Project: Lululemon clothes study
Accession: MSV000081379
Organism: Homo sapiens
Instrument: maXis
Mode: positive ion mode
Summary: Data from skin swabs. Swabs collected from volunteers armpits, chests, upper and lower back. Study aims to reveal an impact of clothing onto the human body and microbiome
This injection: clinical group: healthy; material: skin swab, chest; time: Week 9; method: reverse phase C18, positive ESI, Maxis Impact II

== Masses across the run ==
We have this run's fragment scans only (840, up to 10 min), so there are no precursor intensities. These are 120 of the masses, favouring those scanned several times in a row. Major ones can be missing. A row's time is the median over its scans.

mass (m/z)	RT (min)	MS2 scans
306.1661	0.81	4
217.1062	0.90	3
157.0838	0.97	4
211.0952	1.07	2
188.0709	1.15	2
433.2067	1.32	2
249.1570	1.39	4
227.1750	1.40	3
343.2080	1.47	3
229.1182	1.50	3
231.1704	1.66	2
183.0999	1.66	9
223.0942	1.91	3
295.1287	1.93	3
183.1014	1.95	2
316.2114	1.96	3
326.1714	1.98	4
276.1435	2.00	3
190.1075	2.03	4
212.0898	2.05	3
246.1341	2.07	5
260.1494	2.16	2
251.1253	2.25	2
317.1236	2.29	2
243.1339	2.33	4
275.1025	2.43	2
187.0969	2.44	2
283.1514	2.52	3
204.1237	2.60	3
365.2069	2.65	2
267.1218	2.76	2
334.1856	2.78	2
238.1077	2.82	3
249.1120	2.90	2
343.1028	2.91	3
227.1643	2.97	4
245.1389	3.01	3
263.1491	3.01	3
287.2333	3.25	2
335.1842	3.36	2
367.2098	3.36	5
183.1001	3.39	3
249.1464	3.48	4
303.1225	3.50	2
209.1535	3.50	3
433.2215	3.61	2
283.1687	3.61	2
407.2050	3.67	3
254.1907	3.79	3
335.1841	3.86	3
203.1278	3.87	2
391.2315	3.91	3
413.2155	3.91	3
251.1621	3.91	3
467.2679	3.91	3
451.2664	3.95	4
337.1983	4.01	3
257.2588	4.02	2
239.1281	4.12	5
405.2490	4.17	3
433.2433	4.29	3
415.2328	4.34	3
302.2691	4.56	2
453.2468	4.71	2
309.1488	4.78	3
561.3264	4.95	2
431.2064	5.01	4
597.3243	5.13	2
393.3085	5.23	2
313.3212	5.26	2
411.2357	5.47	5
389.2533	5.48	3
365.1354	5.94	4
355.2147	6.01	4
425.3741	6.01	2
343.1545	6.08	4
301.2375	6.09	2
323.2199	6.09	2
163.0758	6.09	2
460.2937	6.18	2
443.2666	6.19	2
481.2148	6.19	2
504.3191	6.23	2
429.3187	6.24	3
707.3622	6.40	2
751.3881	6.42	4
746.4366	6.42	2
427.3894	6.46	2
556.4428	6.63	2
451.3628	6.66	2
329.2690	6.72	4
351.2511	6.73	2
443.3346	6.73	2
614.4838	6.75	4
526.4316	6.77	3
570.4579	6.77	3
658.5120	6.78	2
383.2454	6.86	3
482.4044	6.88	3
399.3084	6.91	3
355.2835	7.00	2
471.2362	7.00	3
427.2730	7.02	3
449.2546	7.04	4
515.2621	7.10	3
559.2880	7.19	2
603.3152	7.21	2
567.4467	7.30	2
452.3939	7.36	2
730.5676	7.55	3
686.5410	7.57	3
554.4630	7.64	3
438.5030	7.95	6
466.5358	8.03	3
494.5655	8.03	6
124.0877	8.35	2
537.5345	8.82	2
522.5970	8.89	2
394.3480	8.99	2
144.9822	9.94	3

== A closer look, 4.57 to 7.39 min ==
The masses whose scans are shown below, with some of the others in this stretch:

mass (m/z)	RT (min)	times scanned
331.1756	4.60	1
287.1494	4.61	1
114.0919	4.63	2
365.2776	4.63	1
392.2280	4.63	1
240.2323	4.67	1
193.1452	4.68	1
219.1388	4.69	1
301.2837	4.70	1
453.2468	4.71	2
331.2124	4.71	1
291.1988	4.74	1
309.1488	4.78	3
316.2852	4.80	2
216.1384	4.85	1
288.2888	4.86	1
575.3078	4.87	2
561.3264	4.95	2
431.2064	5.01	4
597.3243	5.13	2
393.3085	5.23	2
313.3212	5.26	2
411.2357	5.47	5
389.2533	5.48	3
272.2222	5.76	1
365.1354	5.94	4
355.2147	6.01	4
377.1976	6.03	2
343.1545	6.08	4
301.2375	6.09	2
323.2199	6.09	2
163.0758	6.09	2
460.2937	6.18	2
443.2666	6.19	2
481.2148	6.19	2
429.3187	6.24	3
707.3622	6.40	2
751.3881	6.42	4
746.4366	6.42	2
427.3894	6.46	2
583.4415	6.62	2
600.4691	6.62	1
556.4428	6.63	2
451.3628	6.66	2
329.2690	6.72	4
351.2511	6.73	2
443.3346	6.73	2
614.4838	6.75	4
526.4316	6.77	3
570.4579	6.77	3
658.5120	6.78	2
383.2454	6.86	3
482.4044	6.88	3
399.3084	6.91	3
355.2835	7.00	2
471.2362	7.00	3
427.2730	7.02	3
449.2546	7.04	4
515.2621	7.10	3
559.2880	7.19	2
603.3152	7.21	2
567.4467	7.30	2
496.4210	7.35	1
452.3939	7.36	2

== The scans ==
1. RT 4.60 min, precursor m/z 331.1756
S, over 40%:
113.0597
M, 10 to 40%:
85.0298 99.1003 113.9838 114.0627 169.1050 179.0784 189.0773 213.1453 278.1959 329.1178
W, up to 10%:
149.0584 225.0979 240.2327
Tentative composition C16H27O7+. Estimated probability 0.57.
Chance of each structure for C16H26O7 [M+H]+: 0.38 Tetraethylene glycol dimethacrylate, C=C(C)C(=O)OCCOCCOCCOCCOC(=O)C(=C)C; 0.62 none of these
Assigned peaks: 225.0979 C8H17O7+; 189.0773 C8H13O5+; 149.0584 C9H9O2+; 113.0597 C6H9O2+; 85.0298 C4H5O2+

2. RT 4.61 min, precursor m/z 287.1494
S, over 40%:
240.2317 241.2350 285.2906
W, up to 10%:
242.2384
Tentative composition C14H23O6+. Much of the strong signal is not assigned to this ion.

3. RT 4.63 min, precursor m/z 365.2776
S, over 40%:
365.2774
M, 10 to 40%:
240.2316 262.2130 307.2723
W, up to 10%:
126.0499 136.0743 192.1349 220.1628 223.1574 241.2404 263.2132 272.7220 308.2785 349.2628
Likely Lauramidopropyl betaine, CCCCCCCCCCCC(=O)NCCC[N+](C)(C)CC(=O)[O-] or a close isomer (C19H38N2O3, [M+Na]+). Estimated probability 0.90. Class: Carboxylic acids and derivatives.
Assigned peaks: 365.2774 C19H38N2NaO3+ precursor; 263.2132 C16H27N2O+; 262.2130 C15H29NNaO+; 240.2316 C15H30NO+; 192.1349 C10H19NNaO+

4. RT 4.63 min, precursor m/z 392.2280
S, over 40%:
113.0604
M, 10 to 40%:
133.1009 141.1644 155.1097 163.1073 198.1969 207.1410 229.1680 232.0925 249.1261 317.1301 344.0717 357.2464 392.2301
Low-mass fragments fit 141.1644 C10H21+.

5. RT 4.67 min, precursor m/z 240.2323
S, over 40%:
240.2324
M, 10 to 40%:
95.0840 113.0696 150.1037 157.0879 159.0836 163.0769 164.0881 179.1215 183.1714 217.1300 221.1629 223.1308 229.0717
Tentative composition C15H30NO+. A better scan would help confirm this. Much of the strong signal is not assigned to this ion.

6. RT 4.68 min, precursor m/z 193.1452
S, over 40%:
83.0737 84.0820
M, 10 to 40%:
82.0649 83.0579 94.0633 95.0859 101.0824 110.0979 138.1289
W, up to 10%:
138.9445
Formula candidates: C10H17N4+, score 0.59. Assuming C10H17N4+: assigned product ions: 138.1289 C9H16N+, 110.0979 C7H12N+, 95.0859 C7H11+, 94.0633 C6H8N+, 84.0820 C5H10N+, 82.0649 C5H8N+.

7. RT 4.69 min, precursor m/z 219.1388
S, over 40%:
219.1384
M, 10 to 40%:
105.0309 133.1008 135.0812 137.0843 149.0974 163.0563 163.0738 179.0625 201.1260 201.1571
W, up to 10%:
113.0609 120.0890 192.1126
Tentative composition C14H19O2+. A better scan would help confirm this. Estimated probability 0.73.
Chance of each structure for C14H18O2 [M+H]+: 0.11 8-ethyl-2,6-dimethyltricyclo[5.2.1.02,6]dec-8-ene-3,5-dione, CCC1=CC2CC1C1(C)C(=O)CC(=O)C21C; 0.89 none of these
Assigned peaks: 219.1384 C14H19O2+ precursor; 201.1260 C14H17O+ (loss of H2O); 163.0738 C10H11O2+ (loss of C4H8); 149.0974 C10H13O+ (loss of C4H6O); 135.0812 C9H11O+ (loss of C5H8O); 133.1008 C10H13+ (loss of C4H6O2); 113.0609 C6H9O2+

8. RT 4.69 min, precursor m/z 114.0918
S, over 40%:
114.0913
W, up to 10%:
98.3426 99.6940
Composition C6H12NO+; not identified further. A better scan would help confirm this.

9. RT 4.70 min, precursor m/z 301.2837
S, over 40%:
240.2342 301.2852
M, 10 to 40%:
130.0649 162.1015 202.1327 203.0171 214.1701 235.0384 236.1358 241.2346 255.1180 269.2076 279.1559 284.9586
Composition C17H37N2O2+; not identified further. A better scan would help confirm this. Much of the strong signal is not assigned to this ion.

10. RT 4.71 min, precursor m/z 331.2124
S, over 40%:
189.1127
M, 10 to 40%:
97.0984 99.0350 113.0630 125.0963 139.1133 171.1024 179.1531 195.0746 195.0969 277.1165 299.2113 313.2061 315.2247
No annotation.

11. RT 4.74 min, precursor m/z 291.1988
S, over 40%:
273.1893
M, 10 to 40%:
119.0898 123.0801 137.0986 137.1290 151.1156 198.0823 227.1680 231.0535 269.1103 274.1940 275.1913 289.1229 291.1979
Tentative composition C15H31O3S+. A better scan would help confirm this.

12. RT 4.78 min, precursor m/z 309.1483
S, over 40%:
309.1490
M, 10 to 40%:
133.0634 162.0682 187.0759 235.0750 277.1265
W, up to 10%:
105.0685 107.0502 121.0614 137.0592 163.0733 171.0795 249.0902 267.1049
Tentative composition C20H21O3+. Estimated probability 0.57.
Assigned peaks: 309.1490 C20H21O3+ precursor; 249.0902 C17H13O2+ (loss of C3H8O); 235.0750 C16H11O2+ (loss of C4H10O); 187.0759 C12H11O2+; 171.0795 C12H11O+; 137.0592 C8H9O2+; 133.0634 C9H9O+; 107.0502 C7H7O+; 105.0685 C8H9+

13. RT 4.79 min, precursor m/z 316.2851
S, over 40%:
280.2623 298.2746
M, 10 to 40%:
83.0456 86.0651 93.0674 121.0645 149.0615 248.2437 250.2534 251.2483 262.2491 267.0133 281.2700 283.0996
Tentative composition C18H38NO3+.

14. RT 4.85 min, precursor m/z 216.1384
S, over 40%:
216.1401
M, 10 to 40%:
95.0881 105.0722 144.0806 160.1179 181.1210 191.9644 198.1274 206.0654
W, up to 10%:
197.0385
Tentative composition C14H18NO+. A better scan would help confirm this.

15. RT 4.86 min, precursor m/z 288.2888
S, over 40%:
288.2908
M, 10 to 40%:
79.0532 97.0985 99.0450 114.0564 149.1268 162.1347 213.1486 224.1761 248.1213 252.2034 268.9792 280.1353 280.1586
Tentative composition C17H38NO2+. A better scan would help confirm this.

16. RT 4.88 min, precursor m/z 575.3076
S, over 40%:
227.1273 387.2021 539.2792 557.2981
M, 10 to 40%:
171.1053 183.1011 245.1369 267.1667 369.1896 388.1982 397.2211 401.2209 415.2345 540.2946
Tentative composition C28H47O12+.
Assigned peaks: 557.2981 C28H45O11+ (loss of H2O); 539.2792 C28H43O10+ (loss of 2 H2O); 415.2345 C21H35O8+; 401.2209 C20H33O8+; 397.2211 C21H33O7+; 387.2021 C19H31O8+; 369.1896 C19H29O7+; 245.1369 C12H21O5+; 227.1273 C12H19O4+; 183.1011 C10H15O3+

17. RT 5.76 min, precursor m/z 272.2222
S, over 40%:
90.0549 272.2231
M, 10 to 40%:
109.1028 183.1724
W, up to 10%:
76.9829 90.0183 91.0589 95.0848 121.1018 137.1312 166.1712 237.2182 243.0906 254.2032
Likely formula C15H29NO3 ([M+H]+, ion C15H30NO3+). Estimated probability 0.94.
Assigned peaks: 272.2231 C15H30NO3+ precursor; 183.1724 C12H23O+ (loss of C3H7NO2); 137.1312 C10H17+; 121.1018 C9H13+; 109.1028 C8H13+; 95.0848 C7H11+; 90.0549 C3H8NO2+; 90.0183 C2H4NO3+

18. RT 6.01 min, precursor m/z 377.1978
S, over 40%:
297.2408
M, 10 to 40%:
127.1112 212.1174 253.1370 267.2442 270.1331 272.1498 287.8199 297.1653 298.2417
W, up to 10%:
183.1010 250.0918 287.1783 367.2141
Likely formula C16H34O6S ([M+Na]+, ion C16H34NaO6S+). A better scan would help confirm this. Estimated probability 0.72.
Chance of each structure for C16H34O6S [M+Na]+: 0.32 2-(2-dodecoxyethoxy)ethyl hydrogen sulfate, CCCCCCCCCCCCOCCOCCOS(=O)(=O)O; 0.68 none of these
Assigned peaks: 297.2408 C16H34NaO3+ (loss of SO3); 127.1112 C8H15O+

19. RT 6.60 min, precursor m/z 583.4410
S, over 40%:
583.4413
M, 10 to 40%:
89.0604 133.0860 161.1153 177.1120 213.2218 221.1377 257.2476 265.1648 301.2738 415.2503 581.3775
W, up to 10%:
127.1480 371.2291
Likely Polidocanol, CCCCCCCCCCCCOCCOCCOCCOCCOCCOCCOCCOCCOCCO or a close isomer (C30H62O10, [M+H]+). Estimated probability 0.78.
Assigned peaks: 583.4413 C30H63O10+ precursor; 415.2503 C18H39O10+; 371.2291 C16H35O9+; 301.2738 C18H37O3+; 265.1648 C12H25O6+; 257.2476 C16H33O2+; 221.1377 C10H21O5+; 213.2218 C14H29O+; 177.1120 C8H17O4+; 133.0860 C6H13O3+; 127.1480 C9H19+; 89.0604 C4H9O2+

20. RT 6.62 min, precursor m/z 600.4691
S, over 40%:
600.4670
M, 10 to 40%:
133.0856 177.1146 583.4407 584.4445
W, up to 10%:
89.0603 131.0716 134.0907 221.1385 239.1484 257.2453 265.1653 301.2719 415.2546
Elutes with scan 19, and together they fit one molecule, C30H62O10, as [M+H]+ there and [M+NH4]+ here. That would make the ion C30H66NO10+.
Assigned peaks: 600.4670 C30H66NO10+ precursor; 583.4407 C30H63O10+ (loss of NH3); 415.2546 C18H39O10+; 301.2719 C18H37O3+; 265.1653 C12H25O6+; 257.2453 C16H33O2+; 239.1484 C10H23O6+; 221.1385 C10H21O5+; 133.0856 C6H13O3+; 131.0716 C6H11O3+; 89.0603 C4H9O2+

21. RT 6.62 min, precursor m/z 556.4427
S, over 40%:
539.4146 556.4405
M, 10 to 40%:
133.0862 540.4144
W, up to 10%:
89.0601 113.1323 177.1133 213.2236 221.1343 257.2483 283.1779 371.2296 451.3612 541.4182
Composition C28H62NO9+; not identified further. Estimated probability 1.00.
Assigned peaks: 556.4405 C28H62NO9+ precursor; 540.4144 C27H58NO9+ (loss of CH4); 539.4146 C28H59O9+ (loss of NH3); 451.3612 C24H51O7+; 371.2296 C16H35O9+; 257.2483 C16H33O2+; 221.1343 C17H17+; 213.2236 C14H29O+; 177.1133 C8H17O4+; 133.0862 C6H13O3+; 113.1323 C8H17+; 89.0601 C4H9O2+

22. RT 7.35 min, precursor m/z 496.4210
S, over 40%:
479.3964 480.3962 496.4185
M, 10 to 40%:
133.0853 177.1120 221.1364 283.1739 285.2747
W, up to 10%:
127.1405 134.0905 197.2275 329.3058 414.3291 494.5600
Likely formula C26H54O7 ([M+NH4]+, ion C26H58NO7+). Estimated probability 0.95.
Chance of each structure for C26H54O7 [M+NH4]+: 0.52 3,6,9,12,15,18-Hexaoxadotriacontan-1-ol, CCCCCCCCCCCCCCOCCOCCOCCOCCOCCOCCO; 0.48 none of these
Assigned peaks: 496.4185 C26H58NO7+ precursor; 479.3964 C26H55O7+ (loss of NH3); 283.1739 C12H27O7+; 197.2275 C14H29+

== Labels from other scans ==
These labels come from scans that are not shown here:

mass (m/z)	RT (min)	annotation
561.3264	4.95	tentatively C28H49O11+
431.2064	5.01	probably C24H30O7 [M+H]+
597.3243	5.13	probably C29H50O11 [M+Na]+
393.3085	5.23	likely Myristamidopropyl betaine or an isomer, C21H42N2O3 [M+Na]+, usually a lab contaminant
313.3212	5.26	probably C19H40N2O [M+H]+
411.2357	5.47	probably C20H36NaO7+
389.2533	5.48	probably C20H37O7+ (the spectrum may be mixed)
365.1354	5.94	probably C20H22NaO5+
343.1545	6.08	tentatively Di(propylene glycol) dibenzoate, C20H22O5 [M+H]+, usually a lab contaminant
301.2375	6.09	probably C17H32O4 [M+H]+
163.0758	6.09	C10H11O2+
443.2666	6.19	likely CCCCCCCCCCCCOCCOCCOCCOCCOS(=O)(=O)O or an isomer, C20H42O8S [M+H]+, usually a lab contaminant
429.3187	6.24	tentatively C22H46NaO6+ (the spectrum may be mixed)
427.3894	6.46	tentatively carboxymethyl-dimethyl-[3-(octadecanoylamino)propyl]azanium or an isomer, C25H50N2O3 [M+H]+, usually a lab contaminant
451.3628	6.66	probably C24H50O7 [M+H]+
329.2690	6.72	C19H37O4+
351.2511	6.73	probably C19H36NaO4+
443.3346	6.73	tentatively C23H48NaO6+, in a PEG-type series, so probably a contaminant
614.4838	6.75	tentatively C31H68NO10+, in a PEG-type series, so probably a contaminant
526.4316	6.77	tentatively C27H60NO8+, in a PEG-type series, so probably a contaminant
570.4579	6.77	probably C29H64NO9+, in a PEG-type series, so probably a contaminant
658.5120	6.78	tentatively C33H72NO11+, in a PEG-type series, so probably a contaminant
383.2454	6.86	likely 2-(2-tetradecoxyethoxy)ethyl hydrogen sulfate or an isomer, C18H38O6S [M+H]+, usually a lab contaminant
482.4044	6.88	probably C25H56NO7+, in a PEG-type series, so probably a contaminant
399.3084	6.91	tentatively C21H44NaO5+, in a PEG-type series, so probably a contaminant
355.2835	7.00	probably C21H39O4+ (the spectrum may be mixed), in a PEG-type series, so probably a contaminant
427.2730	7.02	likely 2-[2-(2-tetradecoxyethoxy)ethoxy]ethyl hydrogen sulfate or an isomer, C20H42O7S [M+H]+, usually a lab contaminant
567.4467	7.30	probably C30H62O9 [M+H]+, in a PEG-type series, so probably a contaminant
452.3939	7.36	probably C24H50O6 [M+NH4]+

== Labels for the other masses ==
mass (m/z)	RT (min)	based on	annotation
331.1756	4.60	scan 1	tentatively C16H27O7+
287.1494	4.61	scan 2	tentatively C14H23O6+ (the spectrum may be mixed)
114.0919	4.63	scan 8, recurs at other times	probably C6H12NO+ (perhaps background, or a peak's tail)
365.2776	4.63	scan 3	likely Lauramidopropyl betaine or an isomer, C19H38N2O3 [M+Na]+, usually a lab contaminant
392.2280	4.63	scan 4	unassigned
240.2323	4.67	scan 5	tentatively C15H30NO+ (the spectrum may be mixed)
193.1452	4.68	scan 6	unassigned
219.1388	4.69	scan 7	tentatively C14H19O2+
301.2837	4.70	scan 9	probably C17H37N2O2+ (the spectrum may be mixed)
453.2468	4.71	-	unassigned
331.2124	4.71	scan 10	unassigned
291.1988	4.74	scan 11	tentatively C15H31O3S+
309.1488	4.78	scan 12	tentatively C20H21O3+
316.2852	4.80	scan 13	tentatively C18H38NO3+
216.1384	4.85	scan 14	tentatively C14H18NO+
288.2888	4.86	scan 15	tentatively C17H38NO2+
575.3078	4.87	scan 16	tentatively C28H47O12+
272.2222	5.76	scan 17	probably C15H29NO3 [M+H]+
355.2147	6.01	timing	probably [M+H]+ of the molecule that gives 377.1976 (C16H34O6S)
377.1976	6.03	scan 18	probably C16H34O6S [M+Na]+
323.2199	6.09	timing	probably [M+Na]+ of the molecule that gives 301.2375 (C17H32O4)
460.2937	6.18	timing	probably [M+NH4]+ of the molecule that gives 443.2666 (likely CCCCCCCCCCCCOCCOCCOCCOCCOS(=O)(=O)O or an isomer), usually a lab contaminant
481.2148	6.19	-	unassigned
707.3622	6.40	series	probably a PEG-type polymer or detergent, in a series with steps of C2H4O
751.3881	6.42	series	probably a PEG-type polymer or detergent, in a series with steps of C2H4O
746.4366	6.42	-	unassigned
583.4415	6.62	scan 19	likely Polidocanol or an isomer, C30H62O10 [M+H]+, usually a lab contaminant
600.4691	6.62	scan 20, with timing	probably [M+NH4]+ of the molecule that gives 583.4415 (likely Polidocanol or an isomer), usually a lab contaminant
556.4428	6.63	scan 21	C28H62NO9+
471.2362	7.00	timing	probably [M+2Na-H]+ of the molecule that gives 427.2730 (C20H42O7S), usually a lab contaminant
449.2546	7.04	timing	probably [M+Na]+ of the molecule that gives 427.2730 (C20H42O7S), usually a lab contaminant
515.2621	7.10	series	probably a PEG-type polymer or detergent, in a series with steps of C2H4O
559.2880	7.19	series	probably a PEG-type polymer or detergent, in a series with steps of C2H4O
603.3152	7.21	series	probably a PEG-type polymer or detergent, in a series with steps of C2H4O
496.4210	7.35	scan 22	probably C26H54O7 [M+NH4]+

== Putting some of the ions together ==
- At 6.03 min, 2 masses probably come from one molecule, C16H34O6S: 377.1976 [M+Na]+ and 355.2147 [M+H]+.
- At 6.09 min, 2 masses probably come from one molecule, C17H32O4: 301.2375 [M+H]+ and 323.2199 [M+Na]+.
- At 6.19 min, 2 masses probably come from one molecule, likely CCCCCCCCCCCCOCCOCCOCCOCCOS(=O)(=O)O or an isomer (C20H42O8S), usually a lab contaminant: 443.2666 [M+H]+ and 460.2937 [M+NH4]+.
- At 6.62 min, 2 masses probably come from one molecule, likely Polidocanol or an isomer (C30H62O10), usually a lab contaminant: 583.4415 [M+H]+ and 600.4691 [M+NH4]+.
- At 7.02 min, 3 masses probably come from one molecule, likely 2-[2-(2-tetradecoxyethoxy)ethoxy]ethyl hydrogen sulfate or an isomer (C20H42O7S), usually a lab contaminant: 427.2730 [M+H]+, 449.2546 [M+Na]+ and 471.2362 [M+2Na-H]+.